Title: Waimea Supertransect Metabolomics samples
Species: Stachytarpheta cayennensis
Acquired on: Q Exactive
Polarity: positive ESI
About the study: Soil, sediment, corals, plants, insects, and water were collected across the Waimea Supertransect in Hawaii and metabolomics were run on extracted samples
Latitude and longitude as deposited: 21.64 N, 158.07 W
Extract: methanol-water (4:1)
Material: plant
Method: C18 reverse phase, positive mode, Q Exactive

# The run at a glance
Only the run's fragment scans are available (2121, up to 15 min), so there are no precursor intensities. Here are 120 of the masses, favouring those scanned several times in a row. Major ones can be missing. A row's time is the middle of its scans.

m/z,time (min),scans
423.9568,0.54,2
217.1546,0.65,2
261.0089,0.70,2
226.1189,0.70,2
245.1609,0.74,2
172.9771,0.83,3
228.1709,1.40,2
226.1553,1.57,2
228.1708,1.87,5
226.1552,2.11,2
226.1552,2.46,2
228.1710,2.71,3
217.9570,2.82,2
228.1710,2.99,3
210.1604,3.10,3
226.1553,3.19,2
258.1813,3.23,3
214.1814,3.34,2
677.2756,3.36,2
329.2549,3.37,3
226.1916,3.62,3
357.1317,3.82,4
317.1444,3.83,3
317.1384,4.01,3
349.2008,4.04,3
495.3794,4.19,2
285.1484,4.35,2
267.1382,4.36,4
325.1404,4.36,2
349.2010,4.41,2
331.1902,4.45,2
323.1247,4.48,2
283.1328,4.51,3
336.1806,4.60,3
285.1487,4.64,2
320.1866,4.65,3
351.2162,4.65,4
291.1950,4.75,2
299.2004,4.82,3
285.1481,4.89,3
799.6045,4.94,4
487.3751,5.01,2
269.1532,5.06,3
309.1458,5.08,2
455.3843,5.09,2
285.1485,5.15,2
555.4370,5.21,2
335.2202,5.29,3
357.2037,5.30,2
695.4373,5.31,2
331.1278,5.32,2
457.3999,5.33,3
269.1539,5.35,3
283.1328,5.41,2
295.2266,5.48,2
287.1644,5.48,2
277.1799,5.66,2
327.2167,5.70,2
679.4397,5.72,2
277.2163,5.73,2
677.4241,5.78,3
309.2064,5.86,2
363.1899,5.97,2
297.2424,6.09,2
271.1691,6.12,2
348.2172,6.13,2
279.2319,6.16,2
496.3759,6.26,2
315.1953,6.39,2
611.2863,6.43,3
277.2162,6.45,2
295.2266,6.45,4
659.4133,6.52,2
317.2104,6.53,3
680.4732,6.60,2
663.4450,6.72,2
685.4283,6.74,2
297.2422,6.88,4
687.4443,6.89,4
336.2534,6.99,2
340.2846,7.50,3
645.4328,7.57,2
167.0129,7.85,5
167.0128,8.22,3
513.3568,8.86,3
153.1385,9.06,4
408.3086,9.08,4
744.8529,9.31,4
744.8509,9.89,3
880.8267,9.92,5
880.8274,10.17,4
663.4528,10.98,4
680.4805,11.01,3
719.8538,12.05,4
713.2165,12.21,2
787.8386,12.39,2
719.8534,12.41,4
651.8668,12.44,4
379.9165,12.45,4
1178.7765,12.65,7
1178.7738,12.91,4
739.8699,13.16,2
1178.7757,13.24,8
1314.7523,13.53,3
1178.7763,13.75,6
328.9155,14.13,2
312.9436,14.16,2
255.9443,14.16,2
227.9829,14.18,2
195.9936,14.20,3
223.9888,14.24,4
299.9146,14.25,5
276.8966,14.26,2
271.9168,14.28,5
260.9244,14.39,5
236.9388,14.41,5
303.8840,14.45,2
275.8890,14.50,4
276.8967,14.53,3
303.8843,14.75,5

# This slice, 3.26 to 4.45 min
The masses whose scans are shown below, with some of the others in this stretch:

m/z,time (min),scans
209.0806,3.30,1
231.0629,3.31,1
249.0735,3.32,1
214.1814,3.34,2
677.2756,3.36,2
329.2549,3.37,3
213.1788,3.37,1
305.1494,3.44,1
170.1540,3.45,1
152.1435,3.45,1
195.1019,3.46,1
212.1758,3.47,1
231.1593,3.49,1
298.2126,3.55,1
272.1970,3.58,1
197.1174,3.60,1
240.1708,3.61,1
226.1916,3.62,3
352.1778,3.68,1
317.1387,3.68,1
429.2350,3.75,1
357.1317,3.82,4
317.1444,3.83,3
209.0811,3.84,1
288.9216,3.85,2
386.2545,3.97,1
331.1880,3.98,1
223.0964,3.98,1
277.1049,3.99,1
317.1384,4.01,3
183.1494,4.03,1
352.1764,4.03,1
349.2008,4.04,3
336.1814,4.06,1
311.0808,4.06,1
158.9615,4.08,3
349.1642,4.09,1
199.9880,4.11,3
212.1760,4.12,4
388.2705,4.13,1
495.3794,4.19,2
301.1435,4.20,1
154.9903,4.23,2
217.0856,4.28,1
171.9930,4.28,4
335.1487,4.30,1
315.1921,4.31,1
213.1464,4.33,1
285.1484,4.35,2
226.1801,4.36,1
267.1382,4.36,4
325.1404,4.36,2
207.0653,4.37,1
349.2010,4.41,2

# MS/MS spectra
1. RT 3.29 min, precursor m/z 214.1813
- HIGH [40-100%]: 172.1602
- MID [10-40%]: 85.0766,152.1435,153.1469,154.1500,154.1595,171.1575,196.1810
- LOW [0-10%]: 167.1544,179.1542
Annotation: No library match. No formula scored well. Neutral losses: C2H4O2 to 154.1595. Fragments with one fitting formula: 154.1595 C10H20N+, 152.1435 C10H18N+.

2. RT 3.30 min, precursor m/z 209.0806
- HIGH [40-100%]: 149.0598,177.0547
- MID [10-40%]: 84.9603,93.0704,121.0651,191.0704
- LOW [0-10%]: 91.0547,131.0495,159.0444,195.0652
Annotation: The ion is C11H13O4+. Confidence 1.00.
Fragment ions:
- m/z 195.0652 C10H11O4+ (CH2 lost)
- m/z 191.0704 C11H11O3+ (H2O lost)
- m/z 177.0547 C10H9O3+ (CH4O lost)
- m/z 159.0444 C10H7O2+
- m/z 149.0598 C9H9O2+ (C2H4O2 lost)
- m/z 121.0651 C8H9O+ (C3H4O3 lost)
- m/z 93.0704 C7H9+ (C4H4O4 lost)
- m/z 91.0547 C7H7+ (C4H6O4 lost)

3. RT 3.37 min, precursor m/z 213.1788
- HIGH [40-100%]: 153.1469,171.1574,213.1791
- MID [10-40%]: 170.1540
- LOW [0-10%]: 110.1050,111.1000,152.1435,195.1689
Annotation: The ion is C11H22N3O+. The selected precursor is its M+1 isotope peak.

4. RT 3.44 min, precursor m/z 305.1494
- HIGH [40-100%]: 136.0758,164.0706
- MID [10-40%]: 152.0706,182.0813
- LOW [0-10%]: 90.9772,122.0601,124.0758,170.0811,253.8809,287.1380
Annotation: The ion is C16H21N2O4+. Confidence 1.00.
Fragment ions:
- m/z 182.0813 C9H12NO3+ (C7H9NO lost)
- m/z 170.0811 C8H12NO3+ (C8H9NO lost)
- m/z 164.0706 C9H10NO2+ (C7H11NO2 lost)
- m/z 152.0706 C8H10NO2+ (C8H11NO2 lost)
- m/z 136.0758 C8H10NO+ (C8H11NO3 lost)

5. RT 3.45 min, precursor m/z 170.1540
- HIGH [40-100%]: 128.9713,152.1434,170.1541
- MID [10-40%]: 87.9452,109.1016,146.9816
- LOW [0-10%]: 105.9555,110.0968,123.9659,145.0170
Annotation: Ion C10H20NO+, likely [M+H]+ of C10H19NO; structure open. Confidence 0.81.
Fragment ions:
- m/z 170.1541 precursor
- m/z 152.1434 C10H18N+ (H2O lost)
- m/z 110.0968 C7H12N+ (C3H8O lost)
- m/z 109.1016 C8H13+ (C2H7NO lost)

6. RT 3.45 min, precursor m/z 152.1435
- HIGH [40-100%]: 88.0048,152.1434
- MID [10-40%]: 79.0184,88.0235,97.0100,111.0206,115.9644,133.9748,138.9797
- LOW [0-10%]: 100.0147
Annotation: The ion is C10H18N+. Another ion of the same compound would help confirm this. Some main peaks are unassigned, so the spectrum may be mixed.

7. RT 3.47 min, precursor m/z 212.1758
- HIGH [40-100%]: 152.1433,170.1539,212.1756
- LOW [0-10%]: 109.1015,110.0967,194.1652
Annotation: The ion is C11H22N3O+. Confidence 0.98.
Fragment ions:
- m/z 212.1756 precursor
- m/z 170.1539 C10H20NO+ (CH2N2 lost)
- m/z 152.1433 C10H18N+ (CH4N2O lost)

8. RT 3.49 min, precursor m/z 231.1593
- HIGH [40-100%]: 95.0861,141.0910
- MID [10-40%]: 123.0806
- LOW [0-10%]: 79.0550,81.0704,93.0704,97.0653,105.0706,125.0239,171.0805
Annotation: Ion C12H23O4+, likely [M+H]+ of C12H22O4; structure open. Confidence 0.98.
Fragment ions:
- m/z 141.0910 C8H13O2+ (C4H10O2 lost)
- m/z 123.0806 C8H11O+
- m/z 97.0653 C6H9O+ (C6H14O3 lost)
- m/z 95.0861 C7H11+ (C5H12O4 lost)
- m/z 93.0704 C7H9+
- m/z 81.0704 C6H9+ (C6H14O4 lost)
- m/z 79.0550 C6H7+

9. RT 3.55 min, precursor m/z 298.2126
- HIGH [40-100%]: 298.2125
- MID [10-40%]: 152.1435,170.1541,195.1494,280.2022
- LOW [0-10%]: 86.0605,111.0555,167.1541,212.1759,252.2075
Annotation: The ion is C15H28N3O3+. Confidence 0.97.
Fragment ions:
- m/z 298.2125 precursor
- m/z 280.2022 C15H26N3O2+ (H2O lost)
- m/z 252.2075 C14H26N3O+ (CH2O2 lost)
- m/z 212.1759 C11H22N3O+ (C4H6O2 lost)
- m/z 195.1494 C11H19N2O+ (C4H9NO2 lost)
- m/z 170.1541 C10H20NO+ (C5H8N2O2 lost)
- m/z 167.1541 C10H19N2+ (C5H9NO3 lost)
- m/z 152.1435 C10H18N+ (C5H10N2O3 lost)
- m/z 111.0555 C5H7N2O+ (C10H21NO2 lost)
- m/z 86.0605 C4H8NO+

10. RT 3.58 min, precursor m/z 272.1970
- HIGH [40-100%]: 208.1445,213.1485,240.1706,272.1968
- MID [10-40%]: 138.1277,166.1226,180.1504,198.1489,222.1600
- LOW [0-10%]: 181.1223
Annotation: Best ion formula, uncertain: C13H26N3O3+. This spectrum alone may not be enough to confirm it. Confidence 0.72.
Fragment ions:
- m/z 272.1968 precursor
- m/z 240.1706 C12H22N3O2+ (CH4O lost)
- m/z 222.1600 C12H20N3O+
- m/z 213.1485 C12H21O3+ (CH5N3 lost)
- m/z 208.1445 C11H18N3O+
- m/z 198.1489 C11H20NO2+ (C2H6N2O lost)
- m/z 181.1223 C11H17O2+ (C2H9N3O lost)
- m/z 180.1504 C10H18N3+ (C3H8O3 lost)
- m/z 166.1226 C10H16NO+ (C3H10N2O2 lost)
- m/z 138.1277 C9H16N+ (C4H10N2O3 lost)

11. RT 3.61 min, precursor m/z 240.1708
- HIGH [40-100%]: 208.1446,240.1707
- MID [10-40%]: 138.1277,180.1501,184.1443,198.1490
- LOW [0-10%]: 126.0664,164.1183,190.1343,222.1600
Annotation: The ion is C12H22N3O2+. Confidence 0.99.
Fragment ions:
- m/z 240.1707 precursor
- m/z 222.1600 C12H20N3O+ (H2O lost)
- m/z 208.1446 C11H18N3O+ (CH4O lost)
- m/z 198.1490 C11H20NO2+ (CH2N2 lost)
- m/z 190.1343 C11H16N3+
- m/z 184.1443 C9H18N3O+ (C3H4O lost)
- m/z 180.1501 C10H18N3+ (C2H4O2 lost)
- m/z 164.1183 C9H14N3+ (C3H8O2 lost)
- m/z 138.1277 C9H16N+ (C3H6N2O2 lost)
- m/z 126.0664 C5H8N3O+ (C7H14O lost)

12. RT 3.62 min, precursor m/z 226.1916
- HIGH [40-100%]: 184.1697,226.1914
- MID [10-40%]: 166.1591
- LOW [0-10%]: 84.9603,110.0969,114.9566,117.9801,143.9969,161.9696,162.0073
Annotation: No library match. Candidate ion formulas, none certain: C12H24N3O+ 0.30. Fragments with one fitting formula: 166.1591 C11H20N+.

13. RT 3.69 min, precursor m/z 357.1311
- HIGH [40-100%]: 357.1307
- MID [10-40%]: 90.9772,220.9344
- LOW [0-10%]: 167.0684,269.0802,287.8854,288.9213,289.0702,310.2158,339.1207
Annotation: The ion is C18H22NaO6+. Another ion of the same compound would help confirm this.

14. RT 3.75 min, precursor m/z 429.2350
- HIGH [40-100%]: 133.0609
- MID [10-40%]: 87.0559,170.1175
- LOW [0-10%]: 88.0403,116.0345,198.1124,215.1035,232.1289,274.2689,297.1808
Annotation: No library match. Candidate ion formulas, none certain: C19H33N4O7+ 0.14. Fragments with one fitting formula: 87.0559 C3H7N2O+.

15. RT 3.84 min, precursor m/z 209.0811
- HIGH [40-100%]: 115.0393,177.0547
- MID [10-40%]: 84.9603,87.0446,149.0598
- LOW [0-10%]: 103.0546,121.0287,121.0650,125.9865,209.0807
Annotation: Ion C11H13O4+, likely [M+H]+ of C11H12O4; structure open. Confidence 0.89.
Fragment ions:
- m/z 209.0807 precursor
- m/z 177.0547 C10H9O3+ (CH4O lost)
- m/z 149.0598 C9H9O2+ (C2H4O2 lost)
- m/z 121.0650 C8H9O+ (C3H4O3 lost)
- m/z 121.0287 C7H5O2+ (C4H8O2 lost)
- m/z 115.0393 C5H7O3+ (C6H6O lost)
- m/z 87.0446 C4H7O2+ (C7H6O2 lost)

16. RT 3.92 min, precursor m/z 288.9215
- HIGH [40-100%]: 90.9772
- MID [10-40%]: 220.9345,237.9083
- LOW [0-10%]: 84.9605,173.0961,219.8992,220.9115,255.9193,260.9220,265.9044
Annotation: Reads as inorganic or metal-containing ion. Confidence 0.80.

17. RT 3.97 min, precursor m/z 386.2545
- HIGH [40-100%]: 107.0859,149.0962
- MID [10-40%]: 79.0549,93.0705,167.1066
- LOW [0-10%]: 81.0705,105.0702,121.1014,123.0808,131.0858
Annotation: Ion C20H36NO6+, likely [2M+NH4]+ of C10H16O3; structure open. Another ion of the same compound would help confirm this. Confidence 0.80.
Fragment ions:
- m/z 167.1066 C10H15O2+
- m/z 149.0962 C10H13O+
- m/z 131.0858 C10H11+
- m/z 123.0808 C8H11O+
- m/z 121.1014 C9H13+
- m/z 107.0859 C8H11+
- m/z 105.0702 C8H9+
- m/z 93.0705 C7H9+
- m/z 79.0549 C6H7+

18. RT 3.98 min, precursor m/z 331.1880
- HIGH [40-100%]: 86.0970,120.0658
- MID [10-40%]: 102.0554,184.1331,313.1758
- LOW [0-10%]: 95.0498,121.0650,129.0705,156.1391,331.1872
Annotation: Ion C15H27N2O6+, likely [M+H]+ of C15H26N2O6; structure open. Confidence 0.91.
Fragment ions:
- m/z 331.1872 precursor
- m/z 313.1758 C15H25N2O5+ (H2O lost)
- m/z 184.1331 C10H18NO2+ (C5H9NO4 lost)
- m/z 120.0658 C4H10NO3+
- m/z 102.0554 C4H8NO2+
- m/z 86.0970 C5H12N+

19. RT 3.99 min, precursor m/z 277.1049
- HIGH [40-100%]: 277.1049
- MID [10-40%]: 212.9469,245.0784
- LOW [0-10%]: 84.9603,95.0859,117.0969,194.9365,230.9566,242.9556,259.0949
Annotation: Ion C13H18NaO5+, likely [M+Na]+ of C13H18O5; structure open.

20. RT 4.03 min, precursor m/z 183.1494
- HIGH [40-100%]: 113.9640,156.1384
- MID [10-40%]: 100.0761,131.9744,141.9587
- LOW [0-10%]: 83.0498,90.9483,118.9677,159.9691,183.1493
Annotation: The ion is C10H19N2O+. A better scan would help confirm this. Some main peaks are unassigned, so the spectrum may be mixed.

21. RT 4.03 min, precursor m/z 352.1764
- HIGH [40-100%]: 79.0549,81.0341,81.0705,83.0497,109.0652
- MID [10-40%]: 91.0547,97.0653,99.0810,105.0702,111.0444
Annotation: Ion C18H26NO6+, likely [M+NH4]+ of C18H22O6; structure open. Confidence 0.76.
Fragment ions:
- m/z 111.0444 C6H7O2+
- m/z 109.0652 C7H9O+
- m/z 105.0702 C8H9+
- m/z 99.0810 C6H11O+
- m/z 97.0653 C6H9O+
- m/z 91.0547 C7H7+
- m/z 83.0497 C5H7O+
- m/z 81.0705 C6H9+
- m/z 81.0341 C5H5O+
- m/z 79.0549 C6H7+

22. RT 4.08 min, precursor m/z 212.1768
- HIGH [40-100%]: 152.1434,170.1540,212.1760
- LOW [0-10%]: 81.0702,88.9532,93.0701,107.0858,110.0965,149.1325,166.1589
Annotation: Ion C11H22N3O+, likely [M+H]+ of C11H21N3O; structure open. Confidence 0.81.
Fragment ions:
- m/z 212.1760 precursor
- m/z 170.1540 C10H20NO+ (CH2N2 lost)
- m/z 152.1434 C10H18N+ (CH4N2O lost)

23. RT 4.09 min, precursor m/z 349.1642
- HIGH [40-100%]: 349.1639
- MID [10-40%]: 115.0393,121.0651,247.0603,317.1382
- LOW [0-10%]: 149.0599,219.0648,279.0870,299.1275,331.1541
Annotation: The ion is C19H25O6+. Confidence 0.99.
Fragment ions:
- m/z 349.1639 precursor
- m/z 331.1541 C19H23O5+ (H2O lost)
- m/z 317.1382 C18H21O5+ (CH4O lost)
- m/z 299.1275 C18H19O4+
- m/z 279.0870 C14H15O6+ (C5H10 lost)
- m/z 247.0603 C13H11O5+ (C6H14O lost)
- m/z 219.0648 C12H11O4+ (C7H14O2 lost)
- m/z 149.0599 C9H9O2+
- m/z 121.0651 C8H9O+
- m/z 115.0393 C5H7O3+

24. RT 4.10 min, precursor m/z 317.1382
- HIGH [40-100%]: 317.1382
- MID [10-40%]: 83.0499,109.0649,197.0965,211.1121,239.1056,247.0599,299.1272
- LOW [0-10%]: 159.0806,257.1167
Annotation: The ion is C18H21O5+. Confidence 0.99.
Fragment ions:
- m/z 317.1382 precursor
- m/z 299.1272 C18H19O4+ (H2O lost)
- m/z 257.1167 C16H17O3+ (C2H4O2 lost)
- m/z 247.0599 C13H11O5+ (C5H10 lost)
- m/z 211.1121 C15H15O+ (C3H6O4 lost)
- m/z 197.0965 C14H13O+ (C4H8O4 lost)
- m/z 159.0806 C11H11O+ (C7H10O4 lost)
- m/z 109.0649 C7H9O+
- m/z 83.0499 C5H7O+

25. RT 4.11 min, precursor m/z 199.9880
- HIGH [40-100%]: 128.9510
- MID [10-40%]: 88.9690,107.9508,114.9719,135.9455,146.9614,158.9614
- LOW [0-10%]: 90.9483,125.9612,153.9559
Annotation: Reads as inorganic or metal-containing ion. Confidence 0.80.

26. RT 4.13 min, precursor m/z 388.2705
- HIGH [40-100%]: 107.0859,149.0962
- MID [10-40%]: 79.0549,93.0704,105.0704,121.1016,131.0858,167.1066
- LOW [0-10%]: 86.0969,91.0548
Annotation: Ion C20H38NO6+, likely [M+NH4]+ of C20H34O6; structure open. Confidence 0.78.
Fragment ions:
- m/z 167.1066 C10H15O2+
- m/z 149.0962 C10H13O+
- m/z 131.0858 C10H11+
- m/z 121.1016 C9H13+
- m/z 107.0859 C8H11+
- m/z 105.0704 C8H9+
- m/z 93.0704 C7H9+
- m/z 91.0548 C7H7+
- m/z 79.0549 C6H7+

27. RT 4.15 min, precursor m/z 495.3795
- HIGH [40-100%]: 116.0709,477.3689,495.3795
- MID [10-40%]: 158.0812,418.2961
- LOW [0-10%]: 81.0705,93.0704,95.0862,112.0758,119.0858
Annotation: Best ion formula, uncertain: C28H51N2O5+. Confidence 0.62.
Fragment ions:
- m/z 495.3795 precursor
- m/z 477.3689 C28H49N2O4+ (H2O lost)
- m/z 418.2961 C25H40NO4+
- m/z 158.0812 C7H12NO3+
- m/z 119.0858 C9H11+
- m/z 116.0709 C5H10NO2+
- m/z 112.0758 C6H10NO+
- m/z 95.0862 C7H11+
- m/z 93.0704 C7H9+
- m/z 81.0705 C6H9+

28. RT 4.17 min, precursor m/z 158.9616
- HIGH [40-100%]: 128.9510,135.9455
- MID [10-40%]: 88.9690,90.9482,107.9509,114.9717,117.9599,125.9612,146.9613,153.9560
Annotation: Reads as salt cluster ion. Confidence 0.80.

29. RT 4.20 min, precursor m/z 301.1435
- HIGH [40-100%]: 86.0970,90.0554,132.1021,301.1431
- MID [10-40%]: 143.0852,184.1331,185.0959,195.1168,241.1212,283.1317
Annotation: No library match. No formula scored well. Fragments with one fitting formula: 143.0852 C11H11+, 90.0554 C3H8NO2+, 86.0970 C5H12N+. Possible markers: 86.0970 (leucine or isoleucine immonium).

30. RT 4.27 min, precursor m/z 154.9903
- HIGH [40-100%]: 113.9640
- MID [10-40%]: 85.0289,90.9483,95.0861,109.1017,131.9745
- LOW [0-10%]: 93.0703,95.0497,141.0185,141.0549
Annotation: Probably not a sample metabolite as such: iron adduct ion, FeC4H7N2O+. Confidence 0.92.

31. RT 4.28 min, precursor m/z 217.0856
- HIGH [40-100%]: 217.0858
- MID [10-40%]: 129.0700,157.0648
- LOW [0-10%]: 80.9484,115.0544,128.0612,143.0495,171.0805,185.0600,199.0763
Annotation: The ion is C13H13O3+. Confidence 0.99.
Fragment ions:
- m/z 217.0858 precursor
- m/z 199.0763 C13H11O2+ (H2O lost)
- m/z 185.0600 C12H9O2+ (CH4O lost)
- m/z 171.0805 C12H11O+ (CH2O2 lost)
- m/z 157.0648 C11H9O+ (C2H4O2 lost)
- m/z 143.0495 C10H7O+ (C3H6O2 lost)
- m/z 129.0700 C10H9+ (C3H4O3 lost)
- m/z 115.0544 C9H7+ (C4H6O3 lost)

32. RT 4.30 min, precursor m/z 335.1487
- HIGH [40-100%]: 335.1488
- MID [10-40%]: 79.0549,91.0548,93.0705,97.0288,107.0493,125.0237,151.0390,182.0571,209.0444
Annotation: Ion C18H23O6+, likely [M+H]+ of C18H22O6; structure open. Confidence 0.73.
Fragment ions:
- m/z 335.1488 precursor
- m/z 209.0444 C10H9O5+ (C8H14O lost)
- m/z 182.0571 C9H10O4+•
- m/z 151.0390 C8H7O3+ (C10H16O3 lost)
- m/z 125.0237 C6H5O3+
- m/z 107.0493 C7H7O+
- m/z 97.0288 C5H5O2+
- m/z 93.0705 C7H9+
- m/z 91.0548 C7H7+
- m/z 79.0549 C6H7+

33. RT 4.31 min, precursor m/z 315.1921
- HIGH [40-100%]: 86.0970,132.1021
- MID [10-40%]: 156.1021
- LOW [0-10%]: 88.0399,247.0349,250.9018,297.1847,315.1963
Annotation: Ion C15H27N2O5+, likely [M+H]+ of C15H26N2O5; structure open. Confidence 0.98.
Fragment ions:
- m/z 156.1021 C8H14NO2+ (C7H13NO3 lost)
- m/z 132.1021 C6H14NO2+ (C9H13NO3 lost)
- m/z 86.0970 C5H12N+

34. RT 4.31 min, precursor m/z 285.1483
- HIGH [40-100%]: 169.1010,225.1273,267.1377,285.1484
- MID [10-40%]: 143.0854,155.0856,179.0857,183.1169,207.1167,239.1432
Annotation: The ion is C18H21O3+. Confidence 0.99.
Fragment ions:
- m/z 285.1484 precursor
- m/z 267.1377 C18H19O2+ (H2O lost)
- m/z 239.1432 C17H19O+ (CH2O2 lost)
- m/z 225.1273 C16H17O+ (C2H4O2 lost)
- m/z 207.1167 C16H15+ (C2H6O3 lost)
- m/z 183.1169 C14H15+ (C4H6O3 lost)
- m/z 179.0857 C14H11+ (C4H10O3 lost)
- m/z 169.1010 C13H13+ (C5H8O3 lost)
- m/z 155.0856 C12H11+ (C6H10O3 lost)
- m/z 143.0854 C11H11+ (C7H10O3 lost)

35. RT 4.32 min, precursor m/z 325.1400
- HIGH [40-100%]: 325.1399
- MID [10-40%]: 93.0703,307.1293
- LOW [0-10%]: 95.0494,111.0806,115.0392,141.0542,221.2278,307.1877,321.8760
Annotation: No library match. Candidate ion formulas, none certain: C15H21N2O6+ 0.56. The first would be C15H20N2O6 as [M+H]+. Assuming C15H21N2O6+: peaks explained: 307.1293 C15H19N2O5+, 141.0542 C7H9O3+, 115.0392 C5H7O3+, 111.0806 C7H11O+, 95.0494 C6H7O+, 93.0703 C7H9+. Neutral losses: H2O to 307.1293.

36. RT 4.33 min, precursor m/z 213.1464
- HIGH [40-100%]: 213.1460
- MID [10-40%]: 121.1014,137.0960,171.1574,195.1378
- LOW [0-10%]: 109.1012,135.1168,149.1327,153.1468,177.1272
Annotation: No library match. No formula scored well.

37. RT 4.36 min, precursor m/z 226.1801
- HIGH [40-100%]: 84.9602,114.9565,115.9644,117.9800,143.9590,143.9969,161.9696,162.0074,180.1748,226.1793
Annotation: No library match. No formula scored well. Neutral losses: CH2O2 to 180.1748.

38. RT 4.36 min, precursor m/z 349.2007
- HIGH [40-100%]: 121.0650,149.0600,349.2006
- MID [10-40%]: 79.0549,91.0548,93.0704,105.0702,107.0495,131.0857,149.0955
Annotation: The ion is C20H29O5+. Confidence 1.00.
Fragment ions:
- m/z 349.2006 precursor
- m/z 149.0955 C10H13O+
- m/z 149.0600 C9H9O2+
- m/z 131.0857 C10H11+
- m/z 121.0650 C8H9O+
- m/z 107.0495 C7H7O+
- m/z 105.0702 C8H9+
- m/z 93.0704 C7H9+
- m/z 91.0548 C7H7+
- m/z 79.0549 C6H7+

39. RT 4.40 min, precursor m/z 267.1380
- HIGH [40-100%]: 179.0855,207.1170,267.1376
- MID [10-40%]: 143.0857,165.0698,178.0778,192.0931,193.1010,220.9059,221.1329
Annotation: The ion is C18H19O2+. Confidence 1.00.
Fragment ions:
- m/z 267.1376 precursor
- m/z 221.1329 C17H17+ (CH2O2 lost)
- m/z 207.1170 C16H15+ (C2H4O2 lost)
- m/z 193.1010 C15H13+ (C3H6O2 lost)
- m/z 192.0931 C15H12+•
- m/z 179.0855 C14H11+ (C4H8O2 lost)
- m/z 178.0778 C14H10+•
- m/z 165.0698 C13H9+ (C5H10O2 lost)
- m/z 143.0857 C11H11+ (C7H8O2 lost)

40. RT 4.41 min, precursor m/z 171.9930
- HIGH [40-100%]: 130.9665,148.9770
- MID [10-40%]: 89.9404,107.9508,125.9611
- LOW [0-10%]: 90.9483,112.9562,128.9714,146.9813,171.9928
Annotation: Reads as inorganic or metal-containing ion. Confidence 0.80.

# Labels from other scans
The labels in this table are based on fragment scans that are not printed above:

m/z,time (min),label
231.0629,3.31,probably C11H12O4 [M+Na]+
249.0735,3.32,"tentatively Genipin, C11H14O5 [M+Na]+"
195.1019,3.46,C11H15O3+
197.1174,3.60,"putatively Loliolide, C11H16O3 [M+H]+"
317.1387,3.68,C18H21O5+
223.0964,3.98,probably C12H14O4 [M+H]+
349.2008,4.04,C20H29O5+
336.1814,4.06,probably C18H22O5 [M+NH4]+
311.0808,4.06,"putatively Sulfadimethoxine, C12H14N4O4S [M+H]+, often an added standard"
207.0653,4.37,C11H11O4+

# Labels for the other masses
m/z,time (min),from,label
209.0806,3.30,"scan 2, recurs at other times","C11H13O4+ (perhaps background, or a peak's tail)"
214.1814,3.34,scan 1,unknown
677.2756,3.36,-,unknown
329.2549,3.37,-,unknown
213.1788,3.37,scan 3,perhaps an isotope peak of C11H22N3O+
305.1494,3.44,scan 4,C16H21N2O4+
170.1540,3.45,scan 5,probably C10H19NO [M+H]+
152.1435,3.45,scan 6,probably C10H18N+ (the spectrum may be mixed)
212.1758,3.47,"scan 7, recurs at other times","C11H22N3O+ (perhaps background, or a peak's tail)"
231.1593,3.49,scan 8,probably C12H22O4 [M+H]+
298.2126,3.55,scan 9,C15H28N3O3+
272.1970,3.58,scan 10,tentatively C13H26N3O3+
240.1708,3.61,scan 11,C12H22N3O2+
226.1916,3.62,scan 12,unknown
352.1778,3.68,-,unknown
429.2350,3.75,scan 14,unknown
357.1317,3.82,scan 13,probably C18H22NaO6+
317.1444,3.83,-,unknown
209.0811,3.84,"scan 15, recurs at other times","probably C11H12O4 [M+H]+ (perhaps background, or a peak's tail)"
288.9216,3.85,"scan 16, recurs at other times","probably an inorganic or metal-containing ion (perhaps background, or a peak's tail)"
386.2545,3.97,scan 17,probably C10H16O3 [2M+NH4]+
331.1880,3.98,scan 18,probably C15H26N2O6 [M+H]+
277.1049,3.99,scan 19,probably C13H18O5 [M+Na]+
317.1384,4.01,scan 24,C18H21O5+
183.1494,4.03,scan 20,probably C10H19N2O+ (the spectrum may be mixed)
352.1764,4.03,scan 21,probably C18H22O6 [M+NH4]+
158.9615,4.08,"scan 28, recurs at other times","probably a salt cluster ion (perhaps background, or a peak's tail)"
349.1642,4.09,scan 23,C19H25O6+
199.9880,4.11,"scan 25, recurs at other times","probably an inorganic or metal-containing ion (perhaps background, or a peak's tail)"
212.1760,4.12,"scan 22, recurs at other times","probably C11H21N3O [M+H]+ (perhaps background, or a peak's tail)"
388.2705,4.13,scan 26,probably C20H34O6 [M+NH4]+
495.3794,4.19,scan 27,tentatively C28H51N2O5+
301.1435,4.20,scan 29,unknown
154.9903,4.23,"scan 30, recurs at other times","probably an iron adduct ion (perhaps background, or a peak's tail)"
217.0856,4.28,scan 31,C13H13O3+
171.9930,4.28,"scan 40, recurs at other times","probably an inorganic or metal-containing ion (perhaps background, or a peak's tail)"
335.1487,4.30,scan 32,probably C18H22O6 [M+H]+
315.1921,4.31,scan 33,probably C15H26N2O5 [M+H]+
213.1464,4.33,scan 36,unknown
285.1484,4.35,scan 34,C18H21O3+
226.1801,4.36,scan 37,unknown
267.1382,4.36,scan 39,C18H19O2+
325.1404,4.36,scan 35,unknown
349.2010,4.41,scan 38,C20H29O5+